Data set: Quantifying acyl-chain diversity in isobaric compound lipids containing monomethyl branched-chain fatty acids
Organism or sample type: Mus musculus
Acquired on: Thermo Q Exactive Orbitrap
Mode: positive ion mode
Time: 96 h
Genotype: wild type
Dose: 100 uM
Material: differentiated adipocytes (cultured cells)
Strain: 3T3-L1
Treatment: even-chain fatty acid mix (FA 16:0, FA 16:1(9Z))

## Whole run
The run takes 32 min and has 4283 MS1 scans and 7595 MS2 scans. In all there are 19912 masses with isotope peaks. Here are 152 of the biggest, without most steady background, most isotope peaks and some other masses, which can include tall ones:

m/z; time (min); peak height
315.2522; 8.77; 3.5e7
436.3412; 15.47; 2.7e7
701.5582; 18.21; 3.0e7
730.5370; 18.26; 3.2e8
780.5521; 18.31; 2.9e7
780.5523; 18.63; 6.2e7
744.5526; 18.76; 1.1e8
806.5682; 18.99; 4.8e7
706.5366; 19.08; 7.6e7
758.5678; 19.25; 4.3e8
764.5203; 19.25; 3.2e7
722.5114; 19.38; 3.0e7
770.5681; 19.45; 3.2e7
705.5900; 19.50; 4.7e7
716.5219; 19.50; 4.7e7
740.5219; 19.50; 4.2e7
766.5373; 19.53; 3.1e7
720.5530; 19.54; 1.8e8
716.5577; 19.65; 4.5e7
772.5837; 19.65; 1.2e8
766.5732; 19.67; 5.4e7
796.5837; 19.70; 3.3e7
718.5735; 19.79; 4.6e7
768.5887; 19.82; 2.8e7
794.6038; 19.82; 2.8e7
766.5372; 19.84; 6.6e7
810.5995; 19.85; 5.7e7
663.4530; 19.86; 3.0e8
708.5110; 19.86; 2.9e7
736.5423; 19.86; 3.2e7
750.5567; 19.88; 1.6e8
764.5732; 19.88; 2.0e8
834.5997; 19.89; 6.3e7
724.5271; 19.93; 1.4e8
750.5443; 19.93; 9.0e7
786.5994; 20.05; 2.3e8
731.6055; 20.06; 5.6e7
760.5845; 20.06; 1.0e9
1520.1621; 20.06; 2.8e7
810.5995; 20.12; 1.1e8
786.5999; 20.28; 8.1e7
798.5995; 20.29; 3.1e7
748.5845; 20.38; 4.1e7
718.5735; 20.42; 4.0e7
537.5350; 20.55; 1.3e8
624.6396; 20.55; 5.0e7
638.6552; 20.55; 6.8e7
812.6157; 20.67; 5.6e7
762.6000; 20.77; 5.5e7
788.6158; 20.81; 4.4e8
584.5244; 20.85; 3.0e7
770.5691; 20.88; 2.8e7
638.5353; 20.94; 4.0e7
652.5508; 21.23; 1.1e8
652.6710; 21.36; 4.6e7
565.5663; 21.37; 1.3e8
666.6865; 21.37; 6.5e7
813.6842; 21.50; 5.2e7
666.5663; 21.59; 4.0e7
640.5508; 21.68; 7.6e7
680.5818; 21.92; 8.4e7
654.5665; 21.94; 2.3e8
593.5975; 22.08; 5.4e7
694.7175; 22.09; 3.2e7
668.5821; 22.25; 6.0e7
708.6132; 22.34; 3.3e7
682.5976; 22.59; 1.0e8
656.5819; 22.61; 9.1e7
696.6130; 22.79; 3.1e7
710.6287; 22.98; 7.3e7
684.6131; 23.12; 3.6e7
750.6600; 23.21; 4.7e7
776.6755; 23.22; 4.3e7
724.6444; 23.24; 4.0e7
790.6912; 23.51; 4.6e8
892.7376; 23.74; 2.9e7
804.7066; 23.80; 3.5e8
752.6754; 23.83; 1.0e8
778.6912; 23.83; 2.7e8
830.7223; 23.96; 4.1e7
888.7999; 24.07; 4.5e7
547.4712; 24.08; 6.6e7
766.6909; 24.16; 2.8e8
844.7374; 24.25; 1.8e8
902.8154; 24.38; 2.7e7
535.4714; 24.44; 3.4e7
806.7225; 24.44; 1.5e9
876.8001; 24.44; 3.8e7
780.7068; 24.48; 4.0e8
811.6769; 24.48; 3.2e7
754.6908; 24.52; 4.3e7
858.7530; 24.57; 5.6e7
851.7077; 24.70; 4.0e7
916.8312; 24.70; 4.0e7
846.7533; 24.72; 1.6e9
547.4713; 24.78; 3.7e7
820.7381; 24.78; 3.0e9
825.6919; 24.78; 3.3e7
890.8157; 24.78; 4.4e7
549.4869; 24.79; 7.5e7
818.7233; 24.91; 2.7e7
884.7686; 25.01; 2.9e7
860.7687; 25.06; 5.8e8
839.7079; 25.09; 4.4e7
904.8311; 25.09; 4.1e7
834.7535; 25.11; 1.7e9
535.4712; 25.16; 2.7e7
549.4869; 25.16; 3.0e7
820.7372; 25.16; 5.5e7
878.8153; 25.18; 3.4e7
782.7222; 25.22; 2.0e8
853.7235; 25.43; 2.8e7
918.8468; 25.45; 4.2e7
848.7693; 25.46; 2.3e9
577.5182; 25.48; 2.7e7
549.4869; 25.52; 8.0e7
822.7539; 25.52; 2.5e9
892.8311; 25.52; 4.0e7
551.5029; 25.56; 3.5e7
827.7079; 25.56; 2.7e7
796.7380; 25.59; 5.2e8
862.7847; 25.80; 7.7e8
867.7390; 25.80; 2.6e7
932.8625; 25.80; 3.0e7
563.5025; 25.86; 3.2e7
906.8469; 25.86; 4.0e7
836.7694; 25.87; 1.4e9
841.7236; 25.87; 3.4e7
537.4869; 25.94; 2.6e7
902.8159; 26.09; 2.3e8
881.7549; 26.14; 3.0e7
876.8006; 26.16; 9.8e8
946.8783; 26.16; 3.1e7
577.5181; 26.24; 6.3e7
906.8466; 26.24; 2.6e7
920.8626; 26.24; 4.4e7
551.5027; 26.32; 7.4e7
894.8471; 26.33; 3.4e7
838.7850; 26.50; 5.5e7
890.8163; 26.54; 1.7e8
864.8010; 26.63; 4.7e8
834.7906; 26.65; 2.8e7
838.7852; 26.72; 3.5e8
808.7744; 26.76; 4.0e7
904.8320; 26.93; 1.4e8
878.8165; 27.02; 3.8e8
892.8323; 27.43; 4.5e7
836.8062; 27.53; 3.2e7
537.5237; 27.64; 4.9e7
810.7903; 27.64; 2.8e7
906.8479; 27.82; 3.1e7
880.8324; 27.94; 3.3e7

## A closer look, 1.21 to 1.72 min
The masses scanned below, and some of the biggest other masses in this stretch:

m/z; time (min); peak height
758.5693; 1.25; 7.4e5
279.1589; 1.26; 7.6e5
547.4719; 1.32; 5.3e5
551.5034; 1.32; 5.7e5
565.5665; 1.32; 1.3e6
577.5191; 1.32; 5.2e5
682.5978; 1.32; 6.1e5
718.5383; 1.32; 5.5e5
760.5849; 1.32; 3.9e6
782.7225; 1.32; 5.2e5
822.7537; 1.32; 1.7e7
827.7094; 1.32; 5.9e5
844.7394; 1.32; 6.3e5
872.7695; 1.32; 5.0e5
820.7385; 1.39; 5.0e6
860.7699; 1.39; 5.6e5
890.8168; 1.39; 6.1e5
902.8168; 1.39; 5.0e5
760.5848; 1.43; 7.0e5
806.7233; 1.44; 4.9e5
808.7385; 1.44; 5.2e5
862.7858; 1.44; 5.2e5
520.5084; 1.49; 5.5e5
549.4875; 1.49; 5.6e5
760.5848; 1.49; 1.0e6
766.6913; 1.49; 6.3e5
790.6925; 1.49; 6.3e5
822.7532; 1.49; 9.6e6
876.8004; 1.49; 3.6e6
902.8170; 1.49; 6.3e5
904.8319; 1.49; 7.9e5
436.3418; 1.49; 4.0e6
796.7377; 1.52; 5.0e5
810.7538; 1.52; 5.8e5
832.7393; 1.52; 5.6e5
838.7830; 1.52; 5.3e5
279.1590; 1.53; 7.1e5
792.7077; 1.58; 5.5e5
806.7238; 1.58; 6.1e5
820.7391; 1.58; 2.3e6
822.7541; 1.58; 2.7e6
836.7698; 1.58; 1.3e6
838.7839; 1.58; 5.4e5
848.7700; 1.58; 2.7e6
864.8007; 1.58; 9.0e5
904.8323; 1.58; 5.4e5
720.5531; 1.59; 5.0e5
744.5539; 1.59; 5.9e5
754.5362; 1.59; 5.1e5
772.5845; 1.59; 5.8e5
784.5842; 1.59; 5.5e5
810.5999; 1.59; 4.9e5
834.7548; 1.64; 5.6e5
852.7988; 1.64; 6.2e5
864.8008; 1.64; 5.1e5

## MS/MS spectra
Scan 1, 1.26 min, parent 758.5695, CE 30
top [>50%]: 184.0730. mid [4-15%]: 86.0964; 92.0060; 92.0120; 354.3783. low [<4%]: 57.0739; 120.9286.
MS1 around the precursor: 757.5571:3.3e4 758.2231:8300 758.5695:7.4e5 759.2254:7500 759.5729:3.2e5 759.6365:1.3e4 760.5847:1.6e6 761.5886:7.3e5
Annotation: Lipid: PC 34:2 (C42H80NO8P, [M+H]+).
Fragment ions:
184.0730 C5H15NO4P+
86.0964 C5H12N+

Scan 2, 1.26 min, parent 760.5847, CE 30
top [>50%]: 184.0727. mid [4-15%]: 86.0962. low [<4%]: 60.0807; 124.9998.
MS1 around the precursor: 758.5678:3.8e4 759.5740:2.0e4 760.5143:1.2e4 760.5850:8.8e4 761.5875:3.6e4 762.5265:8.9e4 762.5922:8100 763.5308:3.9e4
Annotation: phosphatidylcholine; PC 34:1; C42H82NO8P; [M+H]+.
Fragment ions:
184.0727 C5H15NO4P+
86.0962 C5H12N+

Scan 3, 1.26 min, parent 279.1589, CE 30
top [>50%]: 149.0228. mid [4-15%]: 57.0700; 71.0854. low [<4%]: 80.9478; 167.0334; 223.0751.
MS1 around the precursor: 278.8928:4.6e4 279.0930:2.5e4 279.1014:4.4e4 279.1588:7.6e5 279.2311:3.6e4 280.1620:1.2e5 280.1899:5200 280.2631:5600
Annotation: Ion formula C16H23O4+; adduct and structure open. Confidence 1.00. Likely class: Benzene and substituted derivatives.
Fragment ions:
149.0228 C8H5O3+ (loss of C8H18O)
71.0854 C5H11+
57.0700 C4H9+

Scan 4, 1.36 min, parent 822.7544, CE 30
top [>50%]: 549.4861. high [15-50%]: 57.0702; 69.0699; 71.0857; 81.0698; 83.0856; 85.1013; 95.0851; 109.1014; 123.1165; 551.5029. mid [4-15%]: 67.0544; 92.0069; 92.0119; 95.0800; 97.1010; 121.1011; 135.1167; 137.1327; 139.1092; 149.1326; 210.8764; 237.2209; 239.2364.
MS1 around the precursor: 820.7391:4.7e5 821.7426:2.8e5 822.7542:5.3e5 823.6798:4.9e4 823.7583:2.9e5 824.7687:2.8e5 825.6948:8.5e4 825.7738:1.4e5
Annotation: triacylglycerol; TG 48:1; C51H96O6; [M+NH4]+.
Fragment ions:
551.5029 C35H67O4+
549.4861 C35H65O4+
239.2364 C16H31O+
237.2209 C16H29O+
149.1326 C11H17+
137.1327 C10H17+
135.1167 C10H15+
123.1165 C9H15+
121.1011 C9H13+
109.1014 C8H13+
97.1010 C7H13+
95.0851 C7H11+
85.1013 C6H13+
83.0856 C6H11+
81.0698 C6H9+
71.0857 C5H11+
69.0699 C5H9+
67.0544 C5H7+
57.0702 C4H9+

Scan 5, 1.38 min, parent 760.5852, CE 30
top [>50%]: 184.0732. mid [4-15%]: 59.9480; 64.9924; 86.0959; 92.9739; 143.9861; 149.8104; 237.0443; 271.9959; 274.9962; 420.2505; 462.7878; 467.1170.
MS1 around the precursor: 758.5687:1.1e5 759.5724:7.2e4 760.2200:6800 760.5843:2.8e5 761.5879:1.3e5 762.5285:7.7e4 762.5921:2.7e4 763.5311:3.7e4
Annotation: [M+H]+ of PC 34:1, C42H82NO8P (rule-based lipid annotation).
Fragment ions:
420.2505 C20H39NO6P+
184.0732 C5H15NO4P+
92.9739 CH2O3P+
86.0959 C5H12N+

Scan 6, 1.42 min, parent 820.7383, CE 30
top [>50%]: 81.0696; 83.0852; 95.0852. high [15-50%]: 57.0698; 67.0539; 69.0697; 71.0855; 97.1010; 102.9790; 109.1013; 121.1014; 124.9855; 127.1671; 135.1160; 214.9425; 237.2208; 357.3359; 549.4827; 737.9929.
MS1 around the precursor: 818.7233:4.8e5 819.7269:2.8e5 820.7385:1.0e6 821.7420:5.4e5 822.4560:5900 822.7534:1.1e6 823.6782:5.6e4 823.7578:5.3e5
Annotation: Tentative composition C51H98NO6+.
Fragment ions:
357.3359 C22H45O3+
237.2208 C16H29O+
135.1160 C10H15+
121.1014 C9H13+
109.1013 C8H13+
97.1010 C7H13+
95.0852 C7H11+
83.0852 C6H11+
81.0696 C6H9+
71.0855 C5H11+
69.0697 C5H9+
67.0539 C5H7+
57.0698 C4H9+

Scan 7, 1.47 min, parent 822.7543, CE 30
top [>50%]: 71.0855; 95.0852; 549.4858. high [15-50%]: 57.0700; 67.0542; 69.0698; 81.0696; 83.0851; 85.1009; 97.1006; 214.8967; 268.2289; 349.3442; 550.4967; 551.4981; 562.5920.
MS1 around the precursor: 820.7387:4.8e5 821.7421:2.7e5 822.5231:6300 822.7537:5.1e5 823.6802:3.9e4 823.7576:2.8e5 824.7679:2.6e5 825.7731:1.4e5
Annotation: Ion formula C51H100NO6+; adduct and structure open. Confidence 1.00. Likely class: Glycerolipids.
Fragment ions:
562.5920 C38H76NO+
549.4858 C35H65O4+
349.3442 C24H45O+
97.1006 C7H13+
95.0852 C7H11+
85.1009 C6H13+
83.0851 C6H11+
81.0696 C6H9+
71.0855 C5H11+
69.0698 C5H9+
67.0542 C5H7+
57.0700 C4H9+

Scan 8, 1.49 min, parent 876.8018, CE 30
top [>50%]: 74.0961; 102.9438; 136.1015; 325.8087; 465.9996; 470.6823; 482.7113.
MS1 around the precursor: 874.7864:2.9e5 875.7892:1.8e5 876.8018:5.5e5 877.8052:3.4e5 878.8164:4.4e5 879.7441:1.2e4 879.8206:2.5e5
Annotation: Tentative composition C55H106NO6+. This scan alone may not settle the call. Much of the strong signal is not assigned to this ion.

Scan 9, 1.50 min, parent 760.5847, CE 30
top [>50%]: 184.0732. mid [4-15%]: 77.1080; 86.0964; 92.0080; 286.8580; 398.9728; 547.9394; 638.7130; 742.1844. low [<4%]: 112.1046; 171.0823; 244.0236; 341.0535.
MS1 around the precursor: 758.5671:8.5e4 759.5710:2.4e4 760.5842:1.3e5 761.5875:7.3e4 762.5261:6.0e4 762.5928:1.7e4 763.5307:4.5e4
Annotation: phosphatidylcholine; PC 34:1; C42H82NO8P; [M+H]+. Only the total of carbons and double bonds is known.
Fragment ions:
184.0732 C5H15NO4P+
86.0964 C5H12N+

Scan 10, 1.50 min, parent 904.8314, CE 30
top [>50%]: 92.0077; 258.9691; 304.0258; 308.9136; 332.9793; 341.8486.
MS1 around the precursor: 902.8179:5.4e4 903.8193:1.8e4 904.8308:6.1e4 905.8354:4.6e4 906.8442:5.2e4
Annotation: Tentative composition C57H110NO6+. Much of the strong signal is not assigned to this ion.

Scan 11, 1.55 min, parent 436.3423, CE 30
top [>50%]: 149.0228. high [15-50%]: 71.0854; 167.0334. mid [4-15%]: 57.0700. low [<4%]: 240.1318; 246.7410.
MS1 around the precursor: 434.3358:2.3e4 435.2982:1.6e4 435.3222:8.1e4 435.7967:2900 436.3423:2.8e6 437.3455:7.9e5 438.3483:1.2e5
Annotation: Ion C26H46NO4+, likely [M+NH4]+ of C26H42O4; structure open. Confidence 0.93. Likely class: Benzene and substituted derivatives.
Fragment ions:
167.0334 C8H7O4+
149.0228 C8H5O3+
71.0854 C5H11+
57.0700 C4H9+
Candidates for C26H42O4 [M+NH4]+, with the chance of each:
Dinonyl phthalate, CCCCCCCCCOC(=O)c1ccccc1C(=O)OCCCCCCCCC: 11%
Octyl decyl phthalate, CCCCCCCCCCOC(=O)c1ccccc1C(=O)OCCCCCCCC: 5%
1-O-heptyl 2-O-undecyl benzene-1,2-dicarboxylate, CCCCCCCCCCCOC(=O)c1ccccc1C(=O)OCCCCCCC: 4%
bis(2-ethylheptyl) benzene-1,2-dicarboxylate, CCCCCC(CC)COC(=O)c1ccccc1C(=O)OCC(CC)CCCCC: 3%
other: 77%

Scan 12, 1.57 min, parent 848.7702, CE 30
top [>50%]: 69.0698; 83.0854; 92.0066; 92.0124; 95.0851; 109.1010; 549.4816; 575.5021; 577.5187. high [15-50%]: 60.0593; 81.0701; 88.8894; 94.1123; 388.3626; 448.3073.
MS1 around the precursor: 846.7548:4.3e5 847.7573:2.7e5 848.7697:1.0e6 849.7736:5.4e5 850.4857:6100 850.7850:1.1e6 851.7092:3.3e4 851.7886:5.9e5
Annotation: Ion formula C53H102NO6+; adduct and structure open. Confidence 1.00. Likely class: Glycerolipids.
Fragment ions:
577.5187 C37H69O4+
575.5021 C37H67O4+
109.1010 C8H13+
95.0851 C7H11+
83.0854 C6H11+
81.0701 C6H9+
69.0698 C5H9+

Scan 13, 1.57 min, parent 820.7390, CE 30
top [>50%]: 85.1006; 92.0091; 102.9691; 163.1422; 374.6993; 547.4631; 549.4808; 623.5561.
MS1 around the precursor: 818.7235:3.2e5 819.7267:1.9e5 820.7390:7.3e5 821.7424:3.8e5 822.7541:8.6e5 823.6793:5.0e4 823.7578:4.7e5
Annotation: Tentative composition C51H98NO6+. Much of the strong signal is not assigned to this ion.

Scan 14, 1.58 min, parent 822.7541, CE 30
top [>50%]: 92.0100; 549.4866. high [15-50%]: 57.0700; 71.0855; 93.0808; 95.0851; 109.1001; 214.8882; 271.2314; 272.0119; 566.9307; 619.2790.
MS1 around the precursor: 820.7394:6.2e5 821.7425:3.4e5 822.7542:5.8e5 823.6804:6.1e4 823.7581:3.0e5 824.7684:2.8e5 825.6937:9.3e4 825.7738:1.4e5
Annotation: Tentative composition C51H100NO6+.
Fragment ions:
549.4866 C35H65O4+
109.1001 C8H13+
95.0851 C7H11+
71.0855 C5H11+
57.0700 C4H9+

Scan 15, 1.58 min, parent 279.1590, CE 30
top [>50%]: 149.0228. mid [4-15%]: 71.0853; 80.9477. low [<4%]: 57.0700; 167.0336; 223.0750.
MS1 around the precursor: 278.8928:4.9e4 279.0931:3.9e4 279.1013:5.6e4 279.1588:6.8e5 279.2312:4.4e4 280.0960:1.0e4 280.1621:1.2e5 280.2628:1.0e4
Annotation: Ion formula C16H23O4+; adduct and structure open. Confidence 1.00. Likely class: Benzene and substituted derivatives.
Fragment ions:
149.0228 C8H5O3+ (loss of C8H18O)
71.0853 C5H11+

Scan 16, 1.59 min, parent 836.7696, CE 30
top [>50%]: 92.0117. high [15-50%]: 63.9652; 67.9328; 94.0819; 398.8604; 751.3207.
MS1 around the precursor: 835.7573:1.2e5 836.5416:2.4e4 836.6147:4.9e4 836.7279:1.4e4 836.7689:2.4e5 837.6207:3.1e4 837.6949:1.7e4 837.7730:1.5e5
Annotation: Tentative composition C52H102NO6+. This scan alone may not settle the call. Much of the strong signal is not assigned to this ion.

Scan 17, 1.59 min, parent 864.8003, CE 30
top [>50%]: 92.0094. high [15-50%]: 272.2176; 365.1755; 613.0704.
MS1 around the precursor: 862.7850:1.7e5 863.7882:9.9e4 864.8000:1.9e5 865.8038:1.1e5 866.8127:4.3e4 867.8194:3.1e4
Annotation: Tentative composition C54H106NO6+.

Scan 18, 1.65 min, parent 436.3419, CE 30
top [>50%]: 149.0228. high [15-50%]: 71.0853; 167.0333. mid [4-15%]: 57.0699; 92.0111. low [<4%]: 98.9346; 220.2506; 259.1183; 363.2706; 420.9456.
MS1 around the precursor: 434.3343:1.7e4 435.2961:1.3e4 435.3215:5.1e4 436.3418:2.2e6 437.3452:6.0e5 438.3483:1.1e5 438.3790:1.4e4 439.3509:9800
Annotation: Ion C26H46NO4+, likely [M+NH4]+ of C26H42O4; structure open. Confidence 0.92. Likely class: Benzene and substituted derivatives.
Fragment ions:
167.0333 C8H7O4+
149.0228 C8H5O3+
71.0853 C5H11+
57.0699 C4H9+
Candidates for C26H42O4 [M+NH4]+, with the chance of each:
Dinonyl phthalate, CCCCCCCCCOC(=O)c1ccccc1C(=O)OCCCCCCCCC: 11%
Octyl decyl phthalate, CCCCCCCCCCOC(=O)c1ccccc1C(=O)OCCCCCCCC: 5%
1-O-heptyl 2-O-undecyl benzene-1,2-dicarboxylate, CCCCCCCCCCCOC(=O)c1ccccc1C(=O)OCCCCCCC: 4%
bis(2-ethylheptyl) benzene-1,2-dicarboxylate, CCCCCC(CC)COC(=O)c1ccccc1C(=O)OCC(CC)CCCCC: 3%
other: 77%

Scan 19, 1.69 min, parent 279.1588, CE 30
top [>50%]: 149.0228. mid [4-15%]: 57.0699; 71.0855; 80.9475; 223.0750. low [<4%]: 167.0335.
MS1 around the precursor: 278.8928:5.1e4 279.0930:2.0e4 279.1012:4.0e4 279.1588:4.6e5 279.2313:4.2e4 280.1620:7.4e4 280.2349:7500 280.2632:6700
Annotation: Tentatively MEHP, CCCCC(CC)COC(=O)c1ccccc1C(=O)O (C16H22O4, [M+H]+). Confidence 0.65. Likely class: Benzene and substituted derivatives.
Fragment ions:
149.0228 C8H5O3+ (loss of C8H18O)
71.0855 C5H11+
57.0699 C4H9+
Candidates for C16H22O4 [M+H]+, with the chance of each:
MEHP, CCCCC(CC)COC(=O)c1ccccc1C(=O)O: 65%
Octyl hydrogen phthalate, CCCCCCCCOC(=O)c1ccccc1C(=O)O: 4%
other: 31%

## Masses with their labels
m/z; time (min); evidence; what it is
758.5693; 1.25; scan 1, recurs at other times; PC 34:2, C42H80NO8P [M+H]+ (perhaps background, or a peak's tail)
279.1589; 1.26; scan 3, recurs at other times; C16H23O4+ (perhaps background, or a peak's tail)
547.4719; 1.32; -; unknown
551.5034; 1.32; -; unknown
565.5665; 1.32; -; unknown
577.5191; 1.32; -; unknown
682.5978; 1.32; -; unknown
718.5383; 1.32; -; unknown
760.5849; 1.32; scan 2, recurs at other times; PC 34:1, C42H82NO8P [M+H]+ (perhaps background, or a peak's tail)
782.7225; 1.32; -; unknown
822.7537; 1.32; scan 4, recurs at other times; TG 48:1, C51H96O6 [M+NH4]+ (perhaps background, or a peak's tail)
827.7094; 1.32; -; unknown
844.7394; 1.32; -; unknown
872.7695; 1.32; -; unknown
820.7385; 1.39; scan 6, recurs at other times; tentatively C51H98NO6+ (perhaps background, or a peak's tail)
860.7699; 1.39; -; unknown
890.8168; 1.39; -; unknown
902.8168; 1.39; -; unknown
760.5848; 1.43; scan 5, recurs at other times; PC 34:1, C42H82NO8P [M+H]+ (perhaps background, or a peak's tail)
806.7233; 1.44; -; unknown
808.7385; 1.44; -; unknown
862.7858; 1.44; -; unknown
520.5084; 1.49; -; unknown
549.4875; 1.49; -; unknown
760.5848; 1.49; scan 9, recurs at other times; PC 34:1, C42H82NO8P [M+H]+ (perhaps background, or a peak's tail)
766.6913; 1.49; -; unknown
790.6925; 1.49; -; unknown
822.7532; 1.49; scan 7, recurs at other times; C51H100NO6+ (perhaps background, or a peak's tail)
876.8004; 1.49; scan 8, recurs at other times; tentatively C55H106NO6+ (the spectrum may be mixed) (perhaps background, or a peak's tail)
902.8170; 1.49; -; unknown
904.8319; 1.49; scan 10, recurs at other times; tentatively C57H110NO6+ (the spectrum may be mixed) (perhaps background, or a peak's tail)
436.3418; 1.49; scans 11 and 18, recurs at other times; probably C26H42O4 [M+NH4]+ (perhaps background, or a peak's tail)
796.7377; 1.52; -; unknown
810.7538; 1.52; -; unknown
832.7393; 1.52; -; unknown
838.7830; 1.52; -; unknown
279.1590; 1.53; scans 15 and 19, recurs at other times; tentatively MEHP, C16H22O4 [M+H]+, usually a lab contaminant (perhaps background, or a peak's tail)
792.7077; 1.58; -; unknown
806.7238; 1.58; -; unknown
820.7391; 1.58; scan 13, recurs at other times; tentatively C51H98NO6+ (the spectrum may be mixed) (perhaps background, or a peak's tail)
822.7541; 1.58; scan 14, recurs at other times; tentatively C51H100NO6+ (perhaps background, or a peak's tail)
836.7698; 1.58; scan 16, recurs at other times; tentatively C52H102NO6+ (the spectrum may be mixed) (perhaps background, or a peak's tail)
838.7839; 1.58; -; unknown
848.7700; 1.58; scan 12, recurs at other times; C53H102NO6+ (perhaps background, or a peak's tail)
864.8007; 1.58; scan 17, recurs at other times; tentatively C54H106NO6+ (perhaps background, or a peak's tail)
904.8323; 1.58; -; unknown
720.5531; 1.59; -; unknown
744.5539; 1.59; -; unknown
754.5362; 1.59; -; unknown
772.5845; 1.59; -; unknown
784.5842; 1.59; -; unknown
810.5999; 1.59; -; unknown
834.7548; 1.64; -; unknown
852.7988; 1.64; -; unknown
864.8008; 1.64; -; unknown